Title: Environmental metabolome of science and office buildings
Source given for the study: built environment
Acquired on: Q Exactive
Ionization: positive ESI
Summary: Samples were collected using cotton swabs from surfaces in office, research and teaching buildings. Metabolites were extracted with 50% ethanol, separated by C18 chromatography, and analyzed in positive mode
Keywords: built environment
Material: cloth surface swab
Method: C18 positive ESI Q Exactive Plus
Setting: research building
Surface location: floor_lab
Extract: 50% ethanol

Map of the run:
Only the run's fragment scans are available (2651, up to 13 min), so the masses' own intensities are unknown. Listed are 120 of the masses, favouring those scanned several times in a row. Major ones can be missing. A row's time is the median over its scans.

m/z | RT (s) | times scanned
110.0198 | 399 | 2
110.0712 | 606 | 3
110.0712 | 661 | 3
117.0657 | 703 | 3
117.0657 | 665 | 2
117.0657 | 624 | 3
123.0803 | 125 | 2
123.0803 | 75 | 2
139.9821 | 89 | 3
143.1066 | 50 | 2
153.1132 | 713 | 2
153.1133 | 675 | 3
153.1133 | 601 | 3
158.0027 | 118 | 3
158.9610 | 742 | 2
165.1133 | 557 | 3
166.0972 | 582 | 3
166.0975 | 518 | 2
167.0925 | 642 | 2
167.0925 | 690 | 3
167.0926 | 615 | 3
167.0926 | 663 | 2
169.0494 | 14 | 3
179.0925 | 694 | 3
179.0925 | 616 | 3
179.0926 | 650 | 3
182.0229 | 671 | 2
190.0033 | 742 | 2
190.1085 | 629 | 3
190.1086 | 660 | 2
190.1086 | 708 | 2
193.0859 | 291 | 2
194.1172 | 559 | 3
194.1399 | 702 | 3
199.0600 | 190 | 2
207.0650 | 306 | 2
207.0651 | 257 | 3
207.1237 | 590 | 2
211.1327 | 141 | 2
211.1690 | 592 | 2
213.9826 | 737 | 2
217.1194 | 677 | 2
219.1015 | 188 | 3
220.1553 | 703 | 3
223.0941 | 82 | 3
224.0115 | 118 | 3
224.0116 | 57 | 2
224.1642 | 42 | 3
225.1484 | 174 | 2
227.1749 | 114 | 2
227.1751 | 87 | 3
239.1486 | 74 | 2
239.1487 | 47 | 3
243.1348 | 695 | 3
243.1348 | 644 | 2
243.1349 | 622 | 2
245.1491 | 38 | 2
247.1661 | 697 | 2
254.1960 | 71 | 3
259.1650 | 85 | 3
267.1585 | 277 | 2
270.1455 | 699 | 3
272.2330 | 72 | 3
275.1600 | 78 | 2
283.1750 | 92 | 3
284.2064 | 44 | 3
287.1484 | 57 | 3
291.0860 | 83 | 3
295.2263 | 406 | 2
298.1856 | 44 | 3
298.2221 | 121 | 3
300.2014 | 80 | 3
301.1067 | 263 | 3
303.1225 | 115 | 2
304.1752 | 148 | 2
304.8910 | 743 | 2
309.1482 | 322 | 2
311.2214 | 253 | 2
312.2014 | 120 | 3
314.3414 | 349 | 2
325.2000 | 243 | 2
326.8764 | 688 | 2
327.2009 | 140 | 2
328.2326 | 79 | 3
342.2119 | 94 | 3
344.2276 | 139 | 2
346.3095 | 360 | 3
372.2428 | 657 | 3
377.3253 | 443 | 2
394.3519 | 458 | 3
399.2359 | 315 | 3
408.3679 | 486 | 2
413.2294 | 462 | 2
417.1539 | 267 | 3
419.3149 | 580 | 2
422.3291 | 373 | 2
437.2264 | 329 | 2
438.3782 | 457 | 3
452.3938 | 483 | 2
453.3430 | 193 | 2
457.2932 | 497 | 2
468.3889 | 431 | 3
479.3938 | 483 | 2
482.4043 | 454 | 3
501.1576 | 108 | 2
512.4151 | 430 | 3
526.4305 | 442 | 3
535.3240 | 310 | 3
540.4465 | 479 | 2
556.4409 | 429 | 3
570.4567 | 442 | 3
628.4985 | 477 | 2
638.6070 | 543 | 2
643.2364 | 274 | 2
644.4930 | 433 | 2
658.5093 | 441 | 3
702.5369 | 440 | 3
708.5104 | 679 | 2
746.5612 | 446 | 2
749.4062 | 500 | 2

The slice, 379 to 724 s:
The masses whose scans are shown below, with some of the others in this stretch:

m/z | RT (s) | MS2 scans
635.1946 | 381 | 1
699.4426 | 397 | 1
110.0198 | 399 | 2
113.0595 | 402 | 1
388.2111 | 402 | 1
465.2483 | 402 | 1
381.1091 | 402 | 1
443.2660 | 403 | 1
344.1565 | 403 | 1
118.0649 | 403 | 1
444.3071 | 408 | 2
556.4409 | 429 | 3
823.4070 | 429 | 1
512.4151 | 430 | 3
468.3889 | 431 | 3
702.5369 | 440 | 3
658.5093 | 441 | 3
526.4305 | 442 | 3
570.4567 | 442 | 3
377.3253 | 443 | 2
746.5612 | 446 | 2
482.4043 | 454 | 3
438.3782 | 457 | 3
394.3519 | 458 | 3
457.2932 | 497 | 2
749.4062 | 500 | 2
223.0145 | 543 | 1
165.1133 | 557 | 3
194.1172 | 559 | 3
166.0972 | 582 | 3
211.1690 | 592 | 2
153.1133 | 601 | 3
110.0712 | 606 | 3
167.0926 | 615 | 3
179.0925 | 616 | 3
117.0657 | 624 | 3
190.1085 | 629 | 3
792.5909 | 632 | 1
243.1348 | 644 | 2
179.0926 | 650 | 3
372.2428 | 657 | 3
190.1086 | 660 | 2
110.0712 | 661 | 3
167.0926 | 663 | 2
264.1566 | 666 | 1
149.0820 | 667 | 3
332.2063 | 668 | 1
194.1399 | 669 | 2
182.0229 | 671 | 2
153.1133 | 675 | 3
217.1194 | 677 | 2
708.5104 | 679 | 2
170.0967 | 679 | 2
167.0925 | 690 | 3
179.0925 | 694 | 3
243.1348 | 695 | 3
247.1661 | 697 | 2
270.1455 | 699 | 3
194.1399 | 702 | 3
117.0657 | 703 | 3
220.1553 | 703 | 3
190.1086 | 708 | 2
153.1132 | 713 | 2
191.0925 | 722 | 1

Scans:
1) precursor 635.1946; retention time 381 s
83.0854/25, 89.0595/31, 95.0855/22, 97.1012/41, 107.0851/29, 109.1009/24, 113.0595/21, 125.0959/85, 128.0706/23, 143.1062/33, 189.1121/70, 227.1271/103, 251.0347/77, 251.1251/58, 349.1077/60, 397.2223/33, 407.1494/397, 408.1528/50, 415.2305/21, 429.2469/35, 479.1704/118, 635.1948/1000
Small ions: 143.1062 C8H15O2+, 128.0706 C6H10NO2+, 125.0959 C8H13O+, 113.0595 C6H9O2+, 109.1009 C8H13+, 107.0851 C8H11+, 97.1012 C7H13+, 95.0855 C7H11+, 89.0595 C4H9O2+, 83.0854 C6H11+.

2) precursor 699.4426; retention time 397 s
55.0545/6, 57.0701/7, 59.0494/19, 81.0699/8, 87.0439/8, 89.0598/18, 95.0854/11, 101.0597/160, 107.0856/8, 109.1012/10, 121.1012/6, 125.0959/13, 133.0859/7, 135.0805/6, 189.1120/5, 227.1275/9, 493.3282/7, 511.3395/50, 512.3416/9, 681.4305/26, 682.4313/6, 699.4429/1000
C36H63N2O11+ fits the precursor's mass; [M+H]+ of C36H62N2O11. Structure not assigned.
Peaks:
699.4429 precursor
681.4305 C36H61N2O10+ loss of H2O
493.3282 C27H45N2O6+
227.1275 C12H19O4+
133.0859 C6H13O3+
125.0959 C8H13O+
121.1012 C9H13+
109.1012 C8H13+
107.0856 C8H11+
101.0597 C5H9O2+
95.0854 C7H11+
89.0598 C4H9O2+
87.0439 C4H7O2+
81.0699 C6H9+
59.0494 C3H7O+
57.0701 C4H9+
55.0545 C4H7+

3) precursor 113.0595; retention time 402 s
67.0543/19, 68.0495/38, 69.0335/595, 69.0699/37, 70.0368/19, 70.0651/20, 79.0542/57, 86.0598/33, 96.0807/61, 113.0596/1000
Tentatively (Hydroxyethyl)methacrylate, C=C(C)C(=O)OCCO (C6H10O3, [M+H-H2O]+).
Peaks:
113.0596 precursor
69.0699 C5H9+ loss of CO2
69.0335 C4H5O+ loss of C2H4O
Possible structures for C6H10O3 [M+H-H2O]+ (probability):
(Hydroxyethyl)methacrylate, C=C(C)C(=O)OCCO, p=0.67
not listed, p=0.33

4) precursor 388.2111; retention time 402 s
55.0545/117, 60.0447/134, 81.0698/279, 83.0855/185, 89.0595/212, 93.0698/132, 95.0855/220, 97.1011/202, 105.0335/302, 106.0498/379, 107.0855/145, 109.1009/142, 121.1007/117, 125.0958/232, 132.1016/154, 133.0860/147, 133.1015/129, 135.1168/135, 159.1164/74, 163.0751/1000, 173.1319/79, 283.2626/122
Ion formula C22H30NO5+; adduct and structure open. A better scan would help confirm this.
Peaks:
173.1319 C13H17+
163.0751 C10H11O2+
159.1164 C12H15+
135.1168 C10H15+
133.1015 C10H13+
125.0958 C8H13O+
121.1007 C9H13+
109.1009 C8H13+
107.0855 C8H11+
105.0335 C7H5O+
97.1011 C7H13+
95.0855 C7H11+
93.0698 C7H9+
83.0855 C6H11+
81.0698 C6H9+
55.0545 C4H7+

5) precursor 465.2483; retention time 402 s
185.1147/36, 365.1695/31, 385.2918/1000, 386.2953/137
Likely formula C20H42O8S ([M+Na]+, ion C20H42NaO8S+). A better scan would help confirm this.
Peaks:
385.2918 C20H42NaO5+ loss of SO3
Possible structures for C20H42O8S [M+Na]+ (probability):
CCCCCCCCCCCCOCCOCCOCCOCCOS(=O)(=O)O, p=0.17
not listed, p=0.83

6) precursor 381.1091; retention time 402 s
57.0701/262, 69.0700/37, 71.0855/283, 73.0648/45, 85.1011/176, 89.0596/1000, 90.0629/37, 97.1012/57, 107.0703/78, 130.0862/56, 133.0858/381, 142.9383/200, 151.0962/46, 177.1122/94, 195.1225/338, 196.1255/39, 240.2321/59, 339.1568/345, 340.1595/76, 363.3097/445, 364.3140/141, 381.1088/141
Small ions: 133.0858 C6H13O3+, 130.0862 C6H12NO2+, 107.0703 C4H11O3+, 97.1012 C7H13+, 89.0596 C4H9O2+, 85.1011 C6H13+, 71.0855 C5H11+, 57.0701 C4H9+. Possible markers: 133.0858 (polyethylene glycol unit), 89.0596 (polyethylene glycol unit).

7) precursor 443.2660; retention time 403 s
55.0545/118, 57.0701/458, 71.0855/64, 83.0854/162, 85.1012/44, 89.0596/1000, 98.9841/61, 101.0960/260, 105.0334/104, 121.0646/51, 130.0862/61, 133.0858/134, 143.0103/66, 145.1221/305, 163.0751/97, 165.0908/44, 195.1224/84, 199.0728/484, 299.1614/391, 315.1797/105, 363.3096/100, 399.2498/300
Comes out with scan 5, and together they fit one molecule, C20H42O8S, as [M+Na]+ there and [M+H]+ here. Tentatively CCCCCCCCCCCCOCCOCCOCCOCCOS(=O)(=O)O or a related isomer (C20H42O8S, [M+H]+). Class: Organic sulfuric acids and derivatives. A better scan would help confirm this.
Peaks:
363.3096 C20H43O5+ loss of SO3
195.1224 C8H19O5+
165.0908 C10H13O2+
163.0751 C10H11O2+
145.1221 C8H17O2+
133.0858 C6H13O3+
121.0646 C8H9O+
105.0334 C7H5O+
101.0960 C6H13O+
89.0596 C4H9O2+
85.1012 C6H13+
83.0854 C6H11+
71.0855 C5H11+
57.0701 C4H9+
55.0545 C4H7+

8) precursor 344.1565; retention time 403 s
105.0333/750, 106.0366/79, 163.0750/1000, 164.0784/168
Tentatively Di(propylene glycol) dibenzoate, CC(COCC(C)OC(=O)c1ccccc1)OC(=O)c1ccccc1 (C20H22O5, [M+H]+). Class: Benzene and substituted derivatives. What was isolated is the M+1 isotope of that ion.

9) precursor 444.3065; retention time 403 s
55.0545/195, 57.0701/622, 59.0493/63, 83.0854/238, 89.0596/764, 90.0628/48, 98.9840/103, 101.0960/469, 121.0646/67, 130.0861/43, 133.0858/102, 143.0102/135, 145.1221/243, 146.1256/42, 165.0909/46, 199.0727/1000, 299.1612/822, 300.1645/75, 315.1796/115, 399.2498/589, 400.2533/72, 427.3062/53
Ion formula probably C20H47NO7P+.
Peaks:
399.2498 C18H40O7P+ loss of C2H7N
299.1612 C12H28O6P+
199.0727 C6H16O5P+
165.0909 C10H13O2+
145.1221 C8H17O2+
143.0102 C2H8O5P+
133.0858 C6H13O3+
121.0646 C8H9O+
101.0960 C6H13O+
98.9840 H4O4P+
89.0596 C4H9O2+
83.0854 C6H11+
59.0493 C3H7O+
57.0701 C4H9+
55.0545 C4H7+

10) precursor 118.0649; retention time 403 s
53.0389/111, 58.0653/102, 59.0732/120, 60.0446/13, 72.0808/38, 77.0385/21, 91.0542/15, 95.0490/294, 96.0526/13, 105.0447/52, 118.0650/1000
Ion formula C8H8N+; adduct and structure open.

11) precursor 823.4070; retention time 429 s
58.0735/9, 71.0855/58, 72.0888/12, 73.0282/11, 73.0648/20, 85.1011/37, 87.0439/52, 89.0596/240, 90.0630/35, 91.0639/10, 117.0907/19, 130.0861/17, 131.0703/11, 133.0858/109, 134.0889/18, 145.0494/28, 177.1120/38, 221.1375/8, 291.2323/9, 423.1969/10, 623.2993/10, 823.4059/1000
Ion formula probably C40H64NaO16+.
Peaks:
823.4059 precursor
177.1120 C8H17O4+
145.0494 C6H9O4+
133.0858 C6H13O3+
131.0703 C6H11O3+
117.0907 C6H13O2+
89.0596 C4H9O2+
87.0439 C4H7O2+
85.1011 C6H13+
73.0648 C4H9O+
73.0282 C3H5O2+
71.0855 C5H11+

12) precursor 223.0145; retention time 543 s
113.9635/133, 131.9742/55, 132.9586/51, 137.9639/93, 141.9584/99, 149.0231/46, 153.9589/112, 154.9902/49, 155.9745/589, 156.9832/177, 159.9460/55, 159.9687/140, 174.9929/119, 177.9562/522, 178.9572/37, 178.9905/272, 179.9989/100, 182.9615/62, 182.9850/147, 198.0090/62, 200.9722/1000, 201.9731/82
Likely inorganic or metal-containing ion.

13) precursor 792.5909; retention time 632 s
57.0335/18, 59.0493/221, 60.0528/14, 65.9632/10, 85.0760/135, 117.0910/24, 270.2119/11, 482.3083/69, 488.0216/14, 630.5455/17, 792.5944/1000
Small ions: 117.0910 C6H13O2+, 85.0760 C4H9N2+, 59.0493 C3H7O+, 57.0335 C3H5O+.

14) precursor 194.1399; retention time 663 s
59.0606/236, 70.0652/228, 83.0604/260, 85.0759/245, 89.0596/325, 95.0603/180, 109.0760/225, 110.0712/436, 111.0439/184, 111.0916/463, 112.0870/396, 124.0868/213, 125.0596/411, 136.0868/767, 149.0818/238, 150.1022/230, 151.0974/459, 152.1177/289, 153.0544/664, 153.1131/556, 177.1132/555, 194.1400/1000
Ion formula probably C9H16N5+.
Peaks:
194.1400 precursor
153.1131 C7H13N4+ loss of C2H3N
152.1177 C8H14N3+ loss of CH2N2
151.0974 C7H11N4+ loss of C2H5N
150.1022 C8H12N3+ loss of CH4N2
149.0818 C7H9N4+ loss of C2H7N
136.0868 C7H10N3+ loss of C2H6N2
124.0868 C6H10N3+ loss of C3H6N2
112.0870 C5H10N3+ loss of C4H6N2
111.0916 C6H11N2+ loss of C3H5N3
110.0712 C5H8N3+ loss of C4H8N2
109.0760 C6H9N2+ loss of C3H7N3
95.0603 C5H7N2+ loss of C4H9N3
85.0759 C4H9N2+
83.0604 C4H7N2+
70.0652 C4H8N+
59.0606 C2H7N2+

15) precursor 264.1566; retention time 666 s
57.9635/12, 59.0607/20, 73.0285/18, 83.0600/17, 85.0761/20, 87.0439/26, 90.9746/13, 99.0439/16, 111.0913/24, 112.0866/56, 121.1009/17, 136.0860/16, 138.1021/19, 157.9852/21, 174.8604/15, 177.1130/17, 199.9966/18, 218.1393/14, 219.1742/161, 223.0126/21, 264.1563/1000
Small ions: 121.1009 C9H13+, 112.0866 C5H10N3+, 111.0913 C6H11N2+, 99.0439 C5H7O2+, 87.0439 C4H7O2+, 85.0761 C4H9N2+, 83.0600 C4H7N2+, 73.0285 C3H5O2+, 59.0607 C2H7N2+.

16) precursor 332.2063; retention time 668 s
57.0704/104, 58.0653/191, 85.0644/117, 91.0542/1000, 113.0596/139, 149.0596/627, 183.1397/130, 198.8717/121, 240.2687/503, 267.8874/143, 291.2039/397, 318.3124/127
Ion formula probably C16H30NO6+. The call may need more than this one scan.
Peaks:
149.0596 C9H9O2+
113.0596 C6H9O2+
91.0542 C7H7+
85.0644 C5H9O+
58.0653 C3H8N+
57.0704 C4H9+

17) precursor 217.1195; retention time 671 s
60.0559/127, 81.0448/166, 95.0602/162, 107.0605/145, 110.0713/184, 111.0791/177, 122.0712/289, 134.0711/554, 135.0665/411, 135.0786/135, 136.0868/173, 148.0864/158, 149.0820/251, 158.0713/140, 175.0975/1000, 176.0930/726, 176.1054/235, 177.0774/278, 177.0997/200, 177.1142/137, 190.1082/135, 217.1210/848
Ion formula probably C10H13N6+.
Peaks:
217.1210 precursor
190.1082 C9H12N5+ loss of HCN
177.0997 C8H11N5+•
176.1054 C9H12N4+•
176.0930 C8H10N5+ loss of C2H3N
175.0975 C9H11N4+ loss of CH2N2
158.0713 C9H8N3+ loss of CH5N3
149.0820 C7H9N4+ loss of C3H4N2
148.0864 C8H10N3+ loss of C2H3N3
136.0868 C7H10N3+ loss of C3H3N3
135.0786 C7H9N3+•
135.0665 C6H7N4+ loss of C4H6N2
134.0711 C7H8N3+ loss of C3H5N3
122.0712 C6H8N3+ loss of C4H5N3
110.0713 C5H8N3+
107.0605 C6H7N2+
95.0602 C5H7N2+
81.0448 C4H5N2+

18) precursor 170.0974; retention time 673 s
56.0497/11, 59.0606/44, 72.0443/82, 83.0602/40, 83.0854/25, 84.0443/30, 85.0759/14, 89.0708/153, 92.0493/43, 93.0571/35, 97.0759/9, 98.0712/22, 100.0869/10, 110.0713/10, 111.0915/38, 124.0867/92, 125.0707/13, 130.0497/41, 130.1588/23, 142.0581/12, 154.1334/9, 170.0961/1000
Neutral losses: C6H6 to 92.0493. Small ions: 92.0493 C6H6N+.

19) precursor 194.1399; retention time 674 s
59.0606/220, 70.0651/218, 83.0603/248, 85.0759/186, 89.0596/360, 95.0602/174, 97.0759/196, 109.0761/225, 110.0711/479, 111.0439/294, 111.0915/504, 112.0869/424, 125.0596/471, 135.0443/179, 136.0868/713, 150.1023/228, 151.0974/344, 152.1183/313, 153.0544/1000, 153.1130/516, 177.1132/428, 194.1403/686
Ion formula probably C9H16N5+.
Peaks:
194.1403 precursor
153.1130 C7H13N4+ loss of C2H3N
152.1183 C8H14N3+ loss of CH2N2
151.0974 C7H11N4+ loss of C2H5N
150.1023 C8H12N3+ loss of CH4N2
136.0868 C7H10N3+ loss of C2H6N2
112.0869 C5H10N3+ loss of C4H6N2
111.0915 C6H11N2+ loss of C3H5N3
110.0711 C5H8N3+ loss of C4H8N2
109.0761 C6H9N2+ loss of C3H7N3
97.0759 C5H9N2+ loss of C4H7N3
95.0602 C5H7N2+ loss of C4H9N3
85.0759 C4H9N2+
83.0603 C4H7N2+
70.0651 C4H8N+
59.0606 C2H7N2+

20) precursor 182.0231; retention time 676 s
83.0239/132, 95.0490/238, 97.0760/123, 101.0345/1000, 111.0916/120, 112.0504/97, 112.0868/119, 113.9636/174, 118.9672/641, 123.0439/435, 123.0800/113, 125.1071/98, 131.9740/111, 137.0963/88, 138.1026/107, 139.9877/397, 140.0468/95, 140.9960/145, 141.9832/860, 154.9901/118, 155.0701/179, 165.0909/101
Small ions: 101.0345 C3H5N2O2+.

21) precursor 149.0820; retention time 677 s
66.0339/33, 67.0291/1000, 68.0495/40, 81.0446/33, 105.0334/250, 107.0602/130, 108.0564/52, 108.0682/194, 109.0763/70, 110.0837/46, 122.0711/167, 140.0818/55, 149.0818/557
Likely formula C7H8N4 ([M+H]+, ion C7H9N4+).
Peaks:
149.0818 precursor
122.0711 C6H8N3+ loss of HCN
109.0763 C6H9N2+ loss of CN2
108.0682 C6H8N2+•
108.0564 C5H6N3+ loss of C2H3N
107.0602 C6H7N2+ loss of CH2N2
68.0495 C4H6N+ loss of C3H3N3
67.0291 C3H3N2+ loss of C4H6N2
Possible structures for C7H8N4 [M+H]+ (probability):
(4,6-Dimethylpyrimidin-2-yl)cyanamide, Cc1cc(C)nc(NC#N)n1, p=0.09
(2,6-dimethylpyrimidin-4-yl)cyanamide, Cc1cc(NC#N)nc(C)n1, p=0.09
5,7-dimethyl-[1,2,4]triazolo[1,5-a]pyrimidine, Cc1cc(C)n2ncnc2n1, p=0.06
not listed, p=0.76

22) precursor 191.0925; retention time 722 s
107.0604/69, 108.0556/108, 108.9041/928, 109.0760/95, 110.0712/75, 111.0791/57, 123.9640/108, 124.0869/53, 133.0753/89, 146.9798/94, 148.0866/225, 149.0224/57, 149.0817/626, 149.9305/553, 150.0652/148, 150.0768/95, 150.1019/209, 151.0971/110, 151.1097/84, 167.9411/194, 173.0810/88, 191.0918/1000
Ion formula C9H11N4O+; adduct and structure open.

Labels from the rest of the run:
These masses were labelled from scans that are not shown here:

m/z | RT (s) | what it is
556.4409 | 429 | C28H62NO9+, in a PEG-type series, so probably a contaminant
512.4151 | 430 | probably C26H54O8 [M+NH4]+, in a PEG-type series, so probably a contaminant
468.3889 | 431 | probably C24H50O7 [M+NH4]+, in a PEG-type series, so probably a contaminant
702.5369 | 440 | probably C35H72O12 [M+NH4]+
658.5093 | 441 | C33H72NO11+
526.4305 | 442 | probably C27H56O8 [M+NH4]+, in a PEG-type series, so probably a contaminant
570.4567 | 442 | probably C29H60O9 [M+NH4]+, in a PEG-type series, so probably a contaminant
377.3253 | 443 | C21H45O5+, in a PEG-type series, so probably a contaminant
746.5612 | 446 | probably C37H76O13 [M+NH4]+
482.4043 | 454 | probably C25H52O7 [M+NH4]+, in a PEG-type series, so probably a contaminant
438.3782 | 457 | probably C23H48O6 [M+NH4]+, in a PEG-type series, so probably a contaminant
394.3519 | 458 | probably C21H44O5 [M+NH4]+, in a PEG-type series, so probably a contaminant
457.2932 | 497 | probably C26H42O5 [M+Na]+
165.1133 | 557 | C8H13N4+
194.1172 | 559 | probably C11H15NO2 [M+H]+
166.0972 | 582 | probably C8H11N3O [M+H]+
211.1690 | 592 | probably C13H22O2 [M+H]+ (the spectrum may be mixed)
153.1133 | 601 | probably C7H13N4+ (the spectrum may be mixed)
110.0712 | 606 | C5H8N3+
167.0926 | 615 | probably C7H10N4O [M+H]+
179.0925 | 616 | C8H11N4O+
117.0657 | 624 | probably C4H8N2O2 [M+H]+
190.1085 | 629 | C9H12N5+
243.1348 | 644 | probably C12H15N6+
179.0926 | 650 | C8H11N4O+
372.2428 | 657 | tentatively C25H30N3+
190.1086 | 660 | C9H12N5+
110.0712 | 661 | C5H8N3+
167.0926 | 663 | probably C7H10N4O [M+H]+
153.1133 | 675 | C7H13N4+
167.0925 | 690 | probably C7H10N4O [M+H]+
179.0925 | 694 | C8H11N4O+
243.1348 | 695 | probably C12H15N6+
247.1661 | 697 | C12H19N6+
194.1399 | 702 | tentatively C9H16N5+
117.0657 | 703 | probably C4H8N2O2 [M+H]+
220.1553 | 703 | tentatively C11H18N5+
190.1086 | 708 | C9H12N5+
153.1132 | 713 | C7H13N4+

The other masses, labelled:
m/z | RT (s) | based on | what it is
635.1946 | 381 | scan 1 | unlabelled
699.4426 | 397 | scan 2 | probably C36H62N2O11 [M+H]+
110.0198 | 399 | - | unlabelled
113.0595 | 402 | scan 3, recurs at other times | tentatively (Hydroxyethyl)methacrylate, C6H10O3 [M+H-H2O]+, usually a lab contaminant (perhaps background, or a peak's tail)
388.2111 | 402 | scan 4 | probably C22H30NO5+
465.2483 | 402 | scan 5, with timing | probably [M+Na]+ of the molecule that gives 443.2660 (tentatively CCCCCCCCCCCCOCCOCCOCCOCCOS(=O)(=O)O or an isomer), usually a lab contaminant
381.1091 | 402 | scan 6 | unlabelled
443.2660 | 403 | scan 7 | tentatively CCCCCCCCCCCCOCCOCCOCCOCCOS(=O)(=O)O or an isomer, C20H42O8S [M+H]+, usually a lab contaminant
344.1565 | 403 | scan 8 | perhaps an isotope peak of C20H23O5+
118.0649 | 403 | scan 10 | probably C8H8N+
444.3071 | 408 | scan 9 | tentatively C20H47NO7P+
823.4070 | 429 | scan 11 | tentatively C40H64NaO16+
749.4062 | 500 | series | likely a PEG-type polymer or detergent, in a series 44.026 Da apart in neutral mass
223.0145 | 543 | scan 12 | probably an inorganic or metal-containing ion
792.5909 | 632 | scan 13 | unlabelled
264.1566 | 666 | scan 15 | unlabelled
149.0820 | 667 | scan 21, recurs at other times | probably C7H8N4 [M+H]+ (perhaps background, or a peak's tail)
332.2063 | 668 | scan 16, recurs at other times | tentatively C16H30NO6+ (perhaps background, or a peak's tail)
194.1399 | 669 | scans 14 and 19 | tentatively C9H16N5+
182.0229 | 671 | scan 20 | unlabelled
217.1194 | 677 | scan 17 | tentatively C10H13N6+
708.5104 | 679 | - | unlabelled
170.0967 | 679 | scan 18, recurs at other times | unlabelled (perhaps background, or a peak's tail)
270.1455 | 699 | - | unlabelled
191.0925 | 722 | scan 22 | probably C9H11N4O+

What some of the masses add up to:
- At 403 s, 2 masses probably come from one molecule, tentatively CCCCCCCCCCCCOCCOCCOCCOCCOS(=O)(=O)O or an isomer (C20H42O8S), usually a lab contaminant: 443.2660 [M+H]+ and 465.2483 [M+Na]+.